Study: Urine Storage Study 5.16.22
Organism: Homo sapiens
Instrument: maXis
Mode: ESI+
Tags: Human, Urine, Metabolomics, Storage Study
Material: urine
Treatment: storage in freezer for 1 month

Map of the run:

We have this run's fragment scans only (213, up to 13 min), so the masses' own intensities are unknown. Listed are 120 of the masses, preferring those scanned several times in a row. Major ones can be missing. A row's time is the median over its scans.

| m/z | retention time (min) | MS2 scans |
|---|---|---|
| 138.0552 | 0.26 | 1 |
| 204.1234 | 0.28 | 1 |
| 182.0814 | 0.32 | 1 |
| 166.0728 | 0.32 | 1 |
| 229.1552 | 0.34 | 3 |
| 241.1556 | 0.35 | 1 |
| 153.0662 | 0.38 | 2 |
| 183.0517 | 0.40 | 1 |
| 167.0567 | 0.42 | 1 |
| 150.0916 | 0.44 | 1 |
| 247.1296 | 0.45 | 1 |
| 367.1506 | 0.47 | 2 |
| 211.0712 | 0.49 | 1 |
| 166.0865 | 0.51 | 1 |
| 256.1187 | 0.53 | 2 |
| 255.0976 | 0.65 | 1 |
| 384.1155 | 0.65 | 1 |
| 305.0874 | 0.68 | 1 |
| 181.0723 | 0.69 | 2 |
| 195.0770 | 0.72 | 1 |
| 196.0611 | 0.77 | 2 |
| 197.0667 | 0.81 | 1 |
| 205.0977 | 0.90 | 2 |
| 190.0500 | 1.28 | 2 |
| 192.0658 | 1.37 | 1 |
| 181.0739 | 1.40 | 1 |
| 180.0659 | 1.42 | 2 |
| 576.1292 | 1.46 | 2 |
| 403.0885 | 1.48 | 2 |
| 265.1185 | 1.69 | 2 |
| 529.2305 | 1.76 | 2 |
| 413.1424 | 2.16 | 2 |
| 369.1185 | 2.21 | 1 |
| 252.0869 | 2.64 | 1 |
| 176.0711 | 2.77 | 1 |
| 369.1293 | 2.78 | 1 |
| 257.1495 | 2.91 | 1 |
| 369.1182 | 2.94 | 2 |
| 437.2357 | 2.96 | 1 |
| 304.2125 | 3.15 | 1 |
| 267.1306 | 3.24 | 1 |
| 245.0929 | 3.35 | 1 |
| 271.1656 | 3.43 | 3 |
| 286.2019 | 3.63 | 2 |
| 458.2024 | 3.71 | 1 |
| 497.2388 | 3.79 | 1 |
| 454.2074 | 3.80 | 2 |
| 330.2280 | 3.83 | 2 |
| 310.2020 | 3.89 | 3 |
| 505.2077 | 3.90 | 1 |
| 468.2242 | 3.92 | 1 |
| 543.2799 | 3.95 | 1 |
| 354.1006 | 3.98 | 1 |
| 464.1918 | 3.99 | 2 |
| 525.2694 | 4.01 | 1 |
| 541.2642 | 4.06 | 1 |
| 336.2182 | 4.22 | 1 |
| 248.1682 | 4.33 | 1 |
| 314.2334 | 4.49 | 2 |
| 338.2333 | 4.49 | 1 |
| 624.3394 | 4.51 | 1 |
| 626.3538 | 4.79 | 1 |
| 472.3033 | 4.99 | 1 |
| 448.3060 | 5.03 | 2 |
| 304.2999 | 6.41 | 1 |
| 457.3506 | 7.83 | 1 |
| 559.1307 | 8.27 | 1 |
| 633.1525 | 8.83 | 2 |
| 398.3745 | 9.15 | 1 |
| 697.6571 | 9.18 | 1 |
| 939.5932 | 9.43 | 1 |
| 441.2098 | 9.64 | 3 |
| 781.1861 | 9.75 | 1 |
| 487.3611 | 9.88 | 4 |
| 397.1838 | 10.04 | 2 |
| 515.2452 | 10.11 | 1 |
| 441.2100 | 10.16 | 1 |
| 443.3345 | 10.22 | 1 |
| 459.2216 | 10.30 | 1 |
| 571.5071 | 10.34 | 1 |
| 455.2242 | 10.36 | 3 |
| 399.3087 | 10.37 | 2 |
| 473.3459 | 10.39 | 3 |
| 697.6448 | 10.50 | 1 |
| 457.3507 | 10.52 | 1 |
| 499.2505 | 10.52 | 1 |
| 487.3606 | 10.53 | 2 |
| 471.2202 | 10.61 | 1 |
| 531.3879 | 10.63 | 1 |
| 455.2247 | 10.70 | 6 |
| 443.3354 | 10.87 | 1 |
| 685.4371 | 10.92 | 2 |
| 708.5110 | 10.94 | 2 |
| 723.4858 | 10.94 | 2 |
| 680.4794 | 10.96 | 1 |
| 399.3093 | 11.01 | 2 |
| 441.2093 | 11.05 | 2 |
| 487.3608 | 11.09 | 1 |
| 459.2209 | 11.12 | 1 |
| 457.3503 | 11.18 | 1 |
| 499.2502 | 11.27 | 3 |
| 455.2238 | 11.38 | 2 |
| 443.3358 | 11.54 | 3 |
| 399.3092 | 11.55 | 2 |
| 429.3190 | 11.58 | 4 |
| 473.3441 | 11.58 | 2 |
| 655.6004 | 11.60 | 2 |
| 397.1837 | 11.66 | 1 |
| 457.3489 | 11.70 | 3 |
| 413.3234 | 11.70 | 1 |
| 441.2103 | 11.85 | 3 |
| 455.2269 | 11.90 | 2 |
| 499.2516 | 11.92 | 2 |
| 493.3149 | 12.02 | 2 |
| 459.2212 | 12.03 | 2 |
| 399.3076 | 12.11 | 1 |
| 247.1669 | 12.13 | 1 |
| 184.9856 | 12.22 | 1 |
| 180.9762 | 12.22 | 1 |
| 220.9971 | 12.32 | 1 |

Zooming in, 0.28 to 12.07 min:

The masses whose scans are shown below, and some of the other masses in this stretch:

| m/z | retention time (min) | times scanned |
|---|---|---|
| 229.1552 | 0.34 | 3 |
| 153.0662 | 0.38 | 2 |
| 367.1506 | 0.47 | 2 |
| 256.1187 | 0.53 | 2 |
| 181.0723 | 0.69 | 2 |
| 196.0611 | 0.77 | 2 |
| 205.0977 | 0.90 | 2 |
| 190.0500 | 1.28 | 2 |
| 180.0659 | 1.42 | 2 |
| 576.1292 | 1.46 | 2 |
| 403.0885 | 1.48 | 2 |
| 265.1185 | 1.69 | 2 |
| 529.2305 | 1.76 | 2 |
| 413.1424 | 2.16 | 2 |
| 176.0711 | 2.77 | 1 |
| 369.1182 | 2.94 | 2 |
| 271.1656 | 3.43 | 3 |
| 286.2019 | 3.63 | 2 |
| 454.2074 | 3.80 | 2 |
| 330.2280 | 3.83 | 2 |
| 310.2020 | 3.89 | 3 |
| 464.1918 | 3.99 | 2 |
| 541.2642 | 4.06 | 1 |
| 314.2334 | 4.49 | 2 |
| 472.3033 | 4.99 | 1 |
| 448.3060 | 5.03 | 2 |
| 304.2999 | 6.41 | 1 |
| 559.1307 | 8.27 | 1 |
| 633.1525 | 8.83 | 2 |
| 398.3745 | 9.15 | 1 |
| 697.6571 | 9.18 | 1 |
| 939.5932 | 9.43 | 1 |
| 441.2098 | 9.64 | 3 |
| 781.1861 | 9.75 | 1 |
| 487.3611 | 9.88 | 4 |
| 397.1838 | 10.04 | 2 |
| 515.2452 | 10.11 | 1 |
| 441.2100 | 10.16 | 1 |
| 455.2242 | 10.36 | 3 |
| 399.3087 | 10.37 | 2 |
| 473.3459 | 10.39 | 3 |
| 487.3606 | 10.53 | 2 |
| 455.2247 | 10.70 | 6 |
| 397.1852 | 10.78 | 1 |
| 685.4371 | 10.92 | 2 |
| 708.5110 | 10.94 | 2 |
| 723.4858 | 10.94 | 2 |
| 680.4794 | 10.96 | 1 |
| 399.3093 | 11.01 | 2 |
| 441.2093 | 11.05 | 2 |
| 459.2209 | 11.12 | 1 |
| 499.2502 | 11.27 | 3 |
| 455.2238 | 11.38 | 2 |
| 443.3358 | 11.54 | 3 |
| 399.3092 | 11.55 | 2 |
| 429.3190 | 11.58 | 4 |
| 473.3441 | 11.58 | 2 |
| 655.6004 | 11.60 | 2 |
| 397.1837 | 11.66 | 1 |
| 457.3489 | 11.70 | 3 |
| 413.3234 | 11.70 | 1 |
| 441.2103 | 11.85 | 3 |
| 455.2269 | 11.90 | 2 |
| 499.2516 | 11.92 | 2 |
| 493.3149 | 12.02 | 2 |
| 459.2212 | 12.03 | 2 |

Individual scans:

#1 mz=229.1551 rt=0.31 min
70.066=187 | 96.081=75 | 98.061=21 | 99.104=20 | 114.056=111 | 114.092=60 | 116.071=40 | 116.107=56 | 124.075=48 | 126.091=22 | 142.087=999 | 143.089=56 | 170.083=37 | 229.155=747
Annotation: [M]+ of C11H21N2O3; best candidate, uncertain: Tmap, CC(C(=O)N1CCCC1C(=O)[O-])[N+](C)(C)C.
Annotated peaks: 229.155 C11H21N2O3+ precursor; 142.087 C7H12NO2+ (C4H9NO lost); 124.075 C7H10NO+; 116.107 C6H14NO+; 114.092 C6H12NO+; 114.056 C5H8NO2+; 96.081 C6H10N+; 70.066 C4H8N+
Ranked candidates: Tmap, CC(C(=O)N1CCCC1C(=O)[O-])[N+](C)(C)C as [M]+: 0.68; C[N+](C)(C)CCC(=O)N1CCCC1C(=O)O as [M]+ (in silico): 0.03; not listed: 0.29

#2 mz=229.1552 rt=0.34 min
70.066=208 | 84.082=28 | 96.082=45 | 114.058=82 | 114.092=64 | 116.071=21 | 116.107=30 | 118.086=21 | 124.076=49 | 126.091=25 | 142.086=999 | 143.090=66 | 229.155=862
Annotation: [M]+ of C11H21N2O3; best candidate, uncertain: Tmap, CC(C(=O)N1CCCC1C(=O)[O-])[N+](C)(C)C.
Annotated peaks: 229.155 C11H21N2O3+ precursor; 142.086 C7H12NO2+ (C4H9NO lost); 124.076 C7H10NO+; 114.092 C6H12NO+; 96.082 C6H10N+; 70.066 C4H8N+
Ranked candidates: Tmap, CC(C(=O)N1CCCC1C(=O)[O-])[N+](C)(C)C as [M]+: 0.68; C[N+](C)(C)CCC(=O)N1CCCC1C(=O)O as [M]+ (in silico): 0.03; not listed: 0.29

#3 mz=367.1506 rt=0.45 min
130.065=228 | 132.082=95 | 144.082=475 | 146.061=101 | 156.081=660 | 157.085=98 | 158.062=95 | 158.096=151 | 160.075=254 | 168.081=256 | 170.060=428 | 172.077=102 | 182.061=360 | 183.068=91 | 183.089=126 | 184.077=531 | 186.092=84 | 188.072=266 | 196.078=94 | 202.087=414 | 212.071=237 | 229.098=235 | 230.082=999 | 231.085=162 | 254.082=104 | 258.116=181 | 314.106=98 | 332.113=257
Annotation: Possibly a dimer of the ion at 184.077. Losses from the precursor: H2O + NH3 to 332.113. Low-mass fragments fit 156.081 C11H10N+, 132.082 C9H10N+, 130.065 C9H8N+. No confident formula. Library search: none.

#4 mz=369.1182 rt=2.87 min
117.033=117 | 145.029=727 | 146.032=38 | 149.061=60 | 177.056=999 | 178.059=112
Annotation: [M+H]+ of C17H20O9; best candidate, uncertain: 3-O-Feruloylquinic acid, COc1cc(C=CC(=O)OC2CC(O)(C(=O)O)CC(O)C2O)ccc1O.
Annotated peaks: 177.056 C10H9O3+; 149.061 C9H9O2+; 145.029 C9H5O2+
Ranked candidates for C17H20O9 [M+H]+: 3-O-Feruloylquinic acid, COc1cc(C=CC(=O)OC2CC(O)(C(=O)O)CC(O)C2O)ccc1O: 0.68; COc1ccc(C=CC(=O)OC2CC(O)(C(=O)O)CC(O)C2O)cc1O: 0.08; 4-Feruloylquinic acid, COc1cc(C=CC(=O)OC2C(O)CC(O)(C(=O)O)CC2O)ccc1O: 0.04; not listed: 0.20

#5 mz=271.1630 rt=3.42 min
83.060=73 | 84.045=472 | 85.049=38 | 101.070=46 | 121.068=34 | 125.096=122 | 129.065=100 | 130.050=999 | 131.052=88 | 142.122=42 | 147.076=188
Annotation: Low-mass fragments fit 147.076 C5H11N2O3+. No confident formula. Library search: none.

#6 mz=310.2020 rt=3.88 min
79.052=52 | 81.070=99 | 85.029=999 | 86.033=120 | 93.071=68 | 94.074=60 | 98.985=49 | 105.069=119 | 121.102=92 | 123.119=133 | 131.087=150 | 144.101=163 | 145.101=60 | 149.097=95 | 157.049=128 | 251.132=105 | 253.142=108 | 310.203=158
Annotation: The ion is C17H28NO4+. Likely class: Fatty Acyls. A better scan would help confirm this.
Annotated peaks: 310.203 C17H28NO4+ precursor; 157.049 C7H9O4+; 149.097 C10H13O+; 145.101 C11H13+; 121.102 C9H13+; 85.029 C4H5O2+; 81.070 C6H9+

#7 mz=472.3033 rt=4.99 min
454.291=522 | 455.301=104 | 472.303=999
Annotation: Best ion formula, uncertain: C26H43NNaO5+. A better scan would help confirm this.

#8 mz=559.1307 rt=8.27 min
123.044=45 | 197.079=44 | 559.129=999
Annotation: Reads as siloxane background ion. A better scan would help confirm this.

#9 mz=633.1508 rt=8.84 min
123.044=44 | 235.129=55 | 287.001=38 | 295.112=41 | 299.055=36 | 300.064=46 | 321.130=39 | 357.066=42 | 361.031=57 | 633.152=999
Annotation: Reads as siloxane background ion. A better scan would help confirm this.

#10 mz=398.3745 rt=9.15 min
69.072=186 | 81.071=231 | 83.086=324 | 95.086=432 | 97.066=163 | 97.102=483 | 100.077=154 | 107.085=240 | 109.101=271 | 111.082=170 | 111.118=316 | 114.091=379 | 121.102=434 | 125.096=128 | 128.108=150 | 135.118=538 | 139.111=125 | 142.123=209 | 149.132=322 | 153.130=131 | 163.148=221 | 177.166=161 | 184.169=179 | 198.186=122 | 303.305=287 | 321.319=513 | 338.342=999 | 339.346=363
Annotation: Low-mass fragments fit 142.123 C8H16NO+, 135.118 C10H15+, 125.096 C8H13O+, 114.091 C6H12NO+, 111.118 C8H15+, 109.101 C8H13+, 107.085 C8H11+, 97.102 C7H13+, 95.086 C7H11+. No confident formula. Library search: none.

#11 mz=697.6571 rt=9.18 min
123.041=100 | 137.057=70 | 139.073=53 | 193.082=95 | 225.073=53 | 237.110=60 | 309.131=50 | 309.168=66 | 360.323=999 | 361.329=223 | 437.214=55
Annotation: The ion is C44H86N2NaO2+.

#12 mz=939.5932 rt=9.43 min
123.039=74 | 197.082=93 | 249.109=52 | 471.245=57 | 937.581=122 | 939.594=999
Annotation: Best ion formula, uncertain: C56H84NaO10+. Another ion of the same compound would help confirm this.

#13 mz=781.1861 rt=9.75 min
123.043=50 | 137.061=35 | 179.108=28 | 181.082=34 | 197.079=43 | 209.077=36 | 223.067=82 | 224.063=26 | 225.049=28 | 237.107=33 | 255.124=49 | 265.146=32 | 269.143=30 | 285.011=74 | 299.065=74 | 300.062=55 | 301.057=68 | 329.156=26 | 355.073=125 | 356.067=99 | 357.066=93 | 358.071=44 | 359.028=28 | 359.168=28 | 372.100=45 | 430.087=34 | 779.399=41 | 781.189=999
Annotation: Reads as siloxane background ion. A better scan would help confirm this.

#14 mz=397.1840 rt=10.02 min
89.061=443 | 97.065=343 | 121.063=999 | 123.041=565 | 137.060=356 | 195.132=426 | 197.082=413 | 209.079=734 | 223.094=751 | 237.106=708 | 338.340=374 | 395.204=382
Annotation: Best ion formula, uncertain: C18H30NaO8+.
Annotated peaks: 223.094 C10H16NaO4+; 209.079 C9H14NaO4+; 197.082 C10H13O4+; 137.060 C8H9O2+; 121.063 C6H10NaO+; 97.065 C6H9O+; 89.061 C4H9O2+

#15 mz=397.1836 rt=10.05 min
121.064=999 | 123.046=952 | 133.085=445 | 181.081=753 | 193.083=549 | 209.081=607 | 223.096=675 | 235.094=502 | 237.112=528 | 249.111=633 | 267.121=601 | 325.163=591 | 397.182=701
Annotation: Best ion formula, uncertain: C18H30NaO8+. This spectrum alone may not be enough to confirm it.
Annotated peaks: 397.182 C18H30NaO8+ precursor; 325.163 C15H26NaO6+ (C3H4O2 lost); 267.121 C12H20NaO5+; 249.111 C12H18NaO4+; 237.112 C13H17O4+; 235.094 C11H16NaO4+; 223.096 C12H15O4+; 209.081 C11H13O4+; 193.083 C9H14NaO3+; 121.064 C8H9O+

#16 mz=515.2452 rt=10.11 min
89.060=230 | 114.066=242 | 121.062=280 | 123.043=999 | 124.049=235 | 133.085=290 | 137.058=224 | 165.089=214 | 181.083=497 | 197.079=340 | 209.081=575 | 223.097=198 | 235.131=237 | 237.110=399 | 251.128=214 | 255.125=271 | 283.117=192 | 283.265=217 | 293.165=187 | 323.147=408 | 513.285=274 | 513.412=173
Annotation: Best ion formula, uncertain: C23H40NaO11+. A better scan would help confirm this.
Annotated peaks: 323.147 C15H24NaO6+; 283.117 C12H20NaO6+; 251.128 C14H19O4+; 237.110 C11H18NaO4+; 235.131 C12H20NaO3+; 223.097 C12H15O4+; 209.081 C11H13O4+; 197.079 C8H14NaO4+; 181.083 C8H14NaO3+; 165.089 C8H14NaO2+; 137.058 C6H10NaO2+; 133.085 C6H13O3+; 123.043 C5H8NaO2+; 89.060 C4H9O2+

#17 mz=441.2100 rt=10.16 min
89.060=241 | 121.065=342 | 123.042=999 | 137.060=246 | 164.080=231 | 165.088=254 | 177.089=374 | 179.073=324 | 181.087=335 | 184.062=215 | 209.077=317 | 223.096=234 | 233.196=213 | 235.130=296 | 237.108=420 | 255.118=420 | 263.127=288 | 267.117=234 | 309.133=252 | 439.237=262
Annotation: Low-mass fragments fit 121.065 C8H9O+, 89.060 C4H9O2+. No confident formula. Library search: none.

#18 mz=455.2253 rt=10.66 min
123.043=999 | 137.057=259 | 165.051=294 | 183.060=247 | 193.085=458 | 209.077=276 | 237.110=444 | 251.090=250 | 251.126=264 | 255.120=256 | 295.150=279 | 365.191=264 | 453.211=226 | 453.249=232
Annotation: No confident formula. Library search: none.

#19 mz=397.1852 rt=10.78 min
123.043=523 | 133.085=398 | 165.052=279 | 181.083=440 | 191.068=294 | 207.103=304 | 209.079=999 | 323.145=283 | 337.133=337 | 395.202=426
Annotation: Best ion formula, uncertain: C18H30NaO8+. A better scan would help confirm this.
Annotated peaks: 209.079 C9H14NaO4+; 207.103 C12H15O3+; 191.068 C9H12NaO3+; 181.083 C8H14NaO3+; 123.043 C5H8NaO2+

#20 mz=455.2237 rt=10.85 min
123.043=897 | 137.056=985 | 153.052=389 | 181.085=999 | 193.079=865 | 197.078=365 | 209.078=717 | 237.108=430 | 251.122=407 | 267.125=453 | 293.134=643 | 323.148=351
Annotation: Best ion formula, uncertain: C23H31N6O2S+. A better scan would help confirm this.
Annotated peaks: 267.125 C15H15N4O+; 251.122 C13H19N2OS+; 209.078 C7H9N6O2+; 197.078 C6H9N6O2+; 193.079 C10H13N2S+; 181.085 C8H11N3O2+•; 123.043 C7H7O2+

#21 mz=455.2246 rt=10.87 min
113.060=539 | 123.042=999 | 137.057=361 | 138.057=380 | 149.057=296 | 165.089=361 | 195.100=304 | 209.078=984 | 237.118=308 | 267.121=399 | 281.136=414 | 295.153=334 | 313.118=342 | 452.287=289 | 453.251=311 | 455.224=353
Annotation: Best ion formula, uncertain: C23H31N6O2S+. A better scan would help confirm this.
Annotated peaks: 455.224 C23H31N6O2S+ precursor; 267.121 C18H19S+; 237.118 C11H17N4S+; 209.078 C7H9N6O2+; 195.100 C7H11N6O+; 165.089 C6H9N6+; 113.060 C6H9O2+

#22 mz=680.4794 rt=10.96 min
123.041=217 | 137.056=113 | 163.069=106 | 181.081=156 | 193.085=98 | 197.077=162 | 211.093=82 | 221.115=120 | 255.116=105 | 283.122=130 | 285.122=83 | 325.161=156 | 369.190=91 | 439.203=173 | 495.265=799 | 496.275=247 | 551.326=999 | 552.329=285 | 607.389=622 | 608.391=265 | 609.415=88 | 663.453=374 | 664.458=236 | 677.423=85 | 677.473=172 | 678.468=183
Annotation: Best ion formula, uncertain: C42H67NO4P+. A better scan would help confirm this.

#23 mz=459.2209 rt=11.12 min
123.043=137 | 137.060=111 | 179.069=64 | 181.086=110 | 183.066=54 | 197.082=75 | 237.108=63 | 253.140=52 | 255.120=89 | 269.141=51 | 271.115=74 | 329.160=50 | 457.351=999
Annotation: Reads as magnesium adduct ion (MgC16H38N3O8Cl+).

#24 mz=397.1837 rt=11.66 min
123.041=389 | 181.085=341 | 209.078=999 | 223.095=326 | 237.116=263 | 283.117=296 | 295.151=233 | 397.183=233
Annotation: The ion is C18H30NaO8+. A better scan would help confirm this.

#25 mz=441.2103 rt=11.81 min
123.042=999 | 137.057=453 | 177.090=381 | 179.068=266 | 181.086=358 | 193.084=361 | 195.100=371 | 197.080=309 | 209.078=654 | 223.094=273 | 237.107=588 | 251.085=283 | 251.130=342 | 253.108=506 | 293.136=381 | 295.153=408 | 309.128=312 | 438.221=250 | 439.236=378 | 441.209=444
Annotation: Losses from the precursor: C6H10O4 to 295.153. No confident formula. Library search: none.

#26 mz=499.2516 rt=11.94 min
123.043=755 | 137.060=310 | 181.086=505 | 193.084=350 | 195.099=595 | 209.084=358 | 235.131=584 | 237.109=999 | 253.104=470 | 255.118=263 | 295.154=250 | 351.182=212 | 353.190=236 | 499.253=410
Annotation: No confident formula. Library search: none.

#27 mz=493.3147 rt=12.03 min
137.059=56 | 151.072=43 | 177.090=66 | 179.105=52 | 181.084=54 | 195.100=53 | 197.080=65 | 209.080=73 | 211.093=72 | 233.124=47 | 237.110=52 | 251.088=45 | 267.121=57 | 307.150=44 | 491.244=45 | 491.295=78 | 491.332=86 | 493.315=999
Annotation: Best ion formula, uncertain: C26H46NaO7+.
Annotated peaks: 493.315 C26H46NaO7+ precursor; 267.121 C12H20NaO5+; 237.110 C11H18NaO4+; 209.080 C9H14NaO4+; 197.080 C8H14NaO4+; 195.100 C9H16NaO3+; 181.084 C8H14NaO3+; 179.105 C9H16NaO2+; 177.090 C9H14NaO2+; 137.059 C6H10NaO2+

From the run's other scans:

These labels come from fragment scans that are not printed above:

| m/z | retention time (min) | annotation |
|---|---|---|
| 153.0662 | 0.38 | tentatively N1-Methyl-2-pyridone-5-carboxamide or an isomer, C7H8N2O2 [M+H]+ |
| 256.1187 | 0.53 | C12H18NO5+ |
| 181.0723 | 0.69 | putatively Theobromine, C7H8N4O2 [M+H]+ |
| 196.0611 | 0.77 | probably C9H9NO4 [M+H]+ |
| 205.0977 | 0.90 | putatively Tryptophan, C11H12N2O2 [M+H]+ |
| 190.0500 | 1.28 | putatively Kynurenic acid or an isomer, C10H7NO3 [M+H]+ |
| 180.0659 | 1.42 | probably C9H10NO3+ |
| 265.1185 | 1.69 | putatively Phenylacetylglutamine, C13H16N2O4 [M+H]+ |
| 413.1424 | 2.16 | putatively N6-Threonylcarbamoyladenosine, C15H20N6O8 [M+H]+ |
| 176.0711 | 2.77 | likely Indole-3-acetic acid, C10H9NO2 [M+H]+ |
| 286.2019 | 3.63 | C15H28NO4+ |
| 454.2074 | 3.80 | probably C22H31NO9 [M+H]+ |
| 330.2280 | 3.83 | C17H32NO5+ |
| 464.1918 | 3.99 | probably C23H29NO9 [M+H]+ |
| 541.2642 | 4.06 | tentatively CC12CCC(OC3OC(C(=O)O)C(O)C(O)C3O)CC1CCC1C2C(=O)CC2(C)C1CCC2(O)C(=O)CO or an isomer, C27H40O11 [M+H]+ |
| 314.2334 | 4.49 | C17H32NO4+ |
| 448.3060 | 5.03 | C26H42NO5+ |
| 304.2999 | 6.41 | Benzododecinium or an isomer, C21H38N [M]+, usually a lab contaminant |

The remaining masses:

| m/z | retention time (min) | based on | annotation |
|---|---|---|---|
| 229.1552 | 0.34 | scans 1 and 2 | tentatively Tmap, C11H21N2O3 [M]+ |
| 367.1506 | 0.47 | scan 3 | unassigned |
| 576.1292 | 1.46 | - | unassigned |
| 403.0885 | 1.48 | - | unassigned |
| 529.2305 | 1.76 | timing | probably [2M+H]+ of the molecule that gives 265.1185 (putatively Phenylacetylglutamine) |
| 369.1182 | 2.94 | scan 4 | tentatively 3-O-Feruloylquinic acid, C17H20O9 [M+H]+ |
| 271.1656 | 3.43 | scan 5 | unassigned |
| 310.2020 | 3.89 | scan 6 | probably C17H28NO4+ |
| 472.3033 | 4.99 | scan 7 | tentatively C26H43NNaO5+ |
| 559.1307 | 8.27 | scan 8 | probably a siloxane background ion |
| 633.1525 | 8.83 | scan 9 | probably a siloxane background ion |
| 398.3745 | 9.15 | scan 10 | unassigned |
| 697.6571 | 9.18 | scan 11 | probably C44H86N2NaO2+ |
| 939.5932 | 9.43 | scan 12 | tentatively C56H84NaO10+ |
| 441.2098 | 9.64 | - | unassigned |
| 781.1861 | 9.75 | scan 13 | probably a siloxane background ion |
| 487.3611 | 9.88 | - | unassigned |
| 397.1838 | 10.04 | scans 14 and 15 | tentatively C18H30NaO8+ |
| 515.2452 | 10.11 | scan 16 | tentatively C23H40NaO11+ |
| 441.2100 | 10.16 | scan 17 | unassigned |
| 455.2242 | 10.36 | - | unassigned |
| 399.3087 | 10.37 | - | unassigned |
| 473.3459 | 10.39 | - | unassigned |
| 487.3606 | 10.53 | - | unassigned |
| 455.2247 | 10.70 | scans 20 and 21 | tentatively C23H31N6O2S+ |
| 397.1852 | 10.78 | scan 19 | tentatively C18H30NaO8+ |
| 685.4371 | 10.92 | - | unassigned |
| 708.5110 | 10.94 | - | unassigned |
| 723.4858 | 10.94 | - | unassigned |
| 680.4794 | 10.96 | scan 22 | tentatively C42H67NO4P+ |
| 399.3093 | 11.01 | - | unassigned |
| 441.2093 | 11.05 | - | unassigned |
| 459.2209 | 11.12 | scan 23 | probably a magnesium adduct ion |
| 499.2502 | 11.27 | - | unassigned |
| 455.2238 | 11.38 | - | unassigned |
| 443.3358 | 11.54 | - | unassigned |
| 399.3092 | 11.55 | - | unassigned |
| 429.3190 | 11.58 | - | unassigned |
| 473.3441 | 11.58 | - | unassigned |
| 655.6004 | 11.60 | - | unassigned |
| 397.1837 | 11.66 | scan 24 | probably C18H30NaO8+ |
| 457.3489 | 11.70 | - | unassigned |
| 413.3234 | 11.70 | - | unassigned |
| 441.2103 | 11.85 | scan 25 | unassigned |
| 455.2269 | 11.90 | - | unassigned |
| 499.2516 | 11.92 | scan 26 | unassigned |
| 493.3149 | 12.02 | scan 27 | tentatively C26H46NaO7+ |
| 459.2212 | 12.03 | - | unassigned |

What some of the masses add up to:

- At 1.69 min, 2 masses probably come from one molecule, putatively Phenylacetylglutamine (C13H16N2O4): 265.1185 [M+H]+ and 529.2305 [2M+H]+.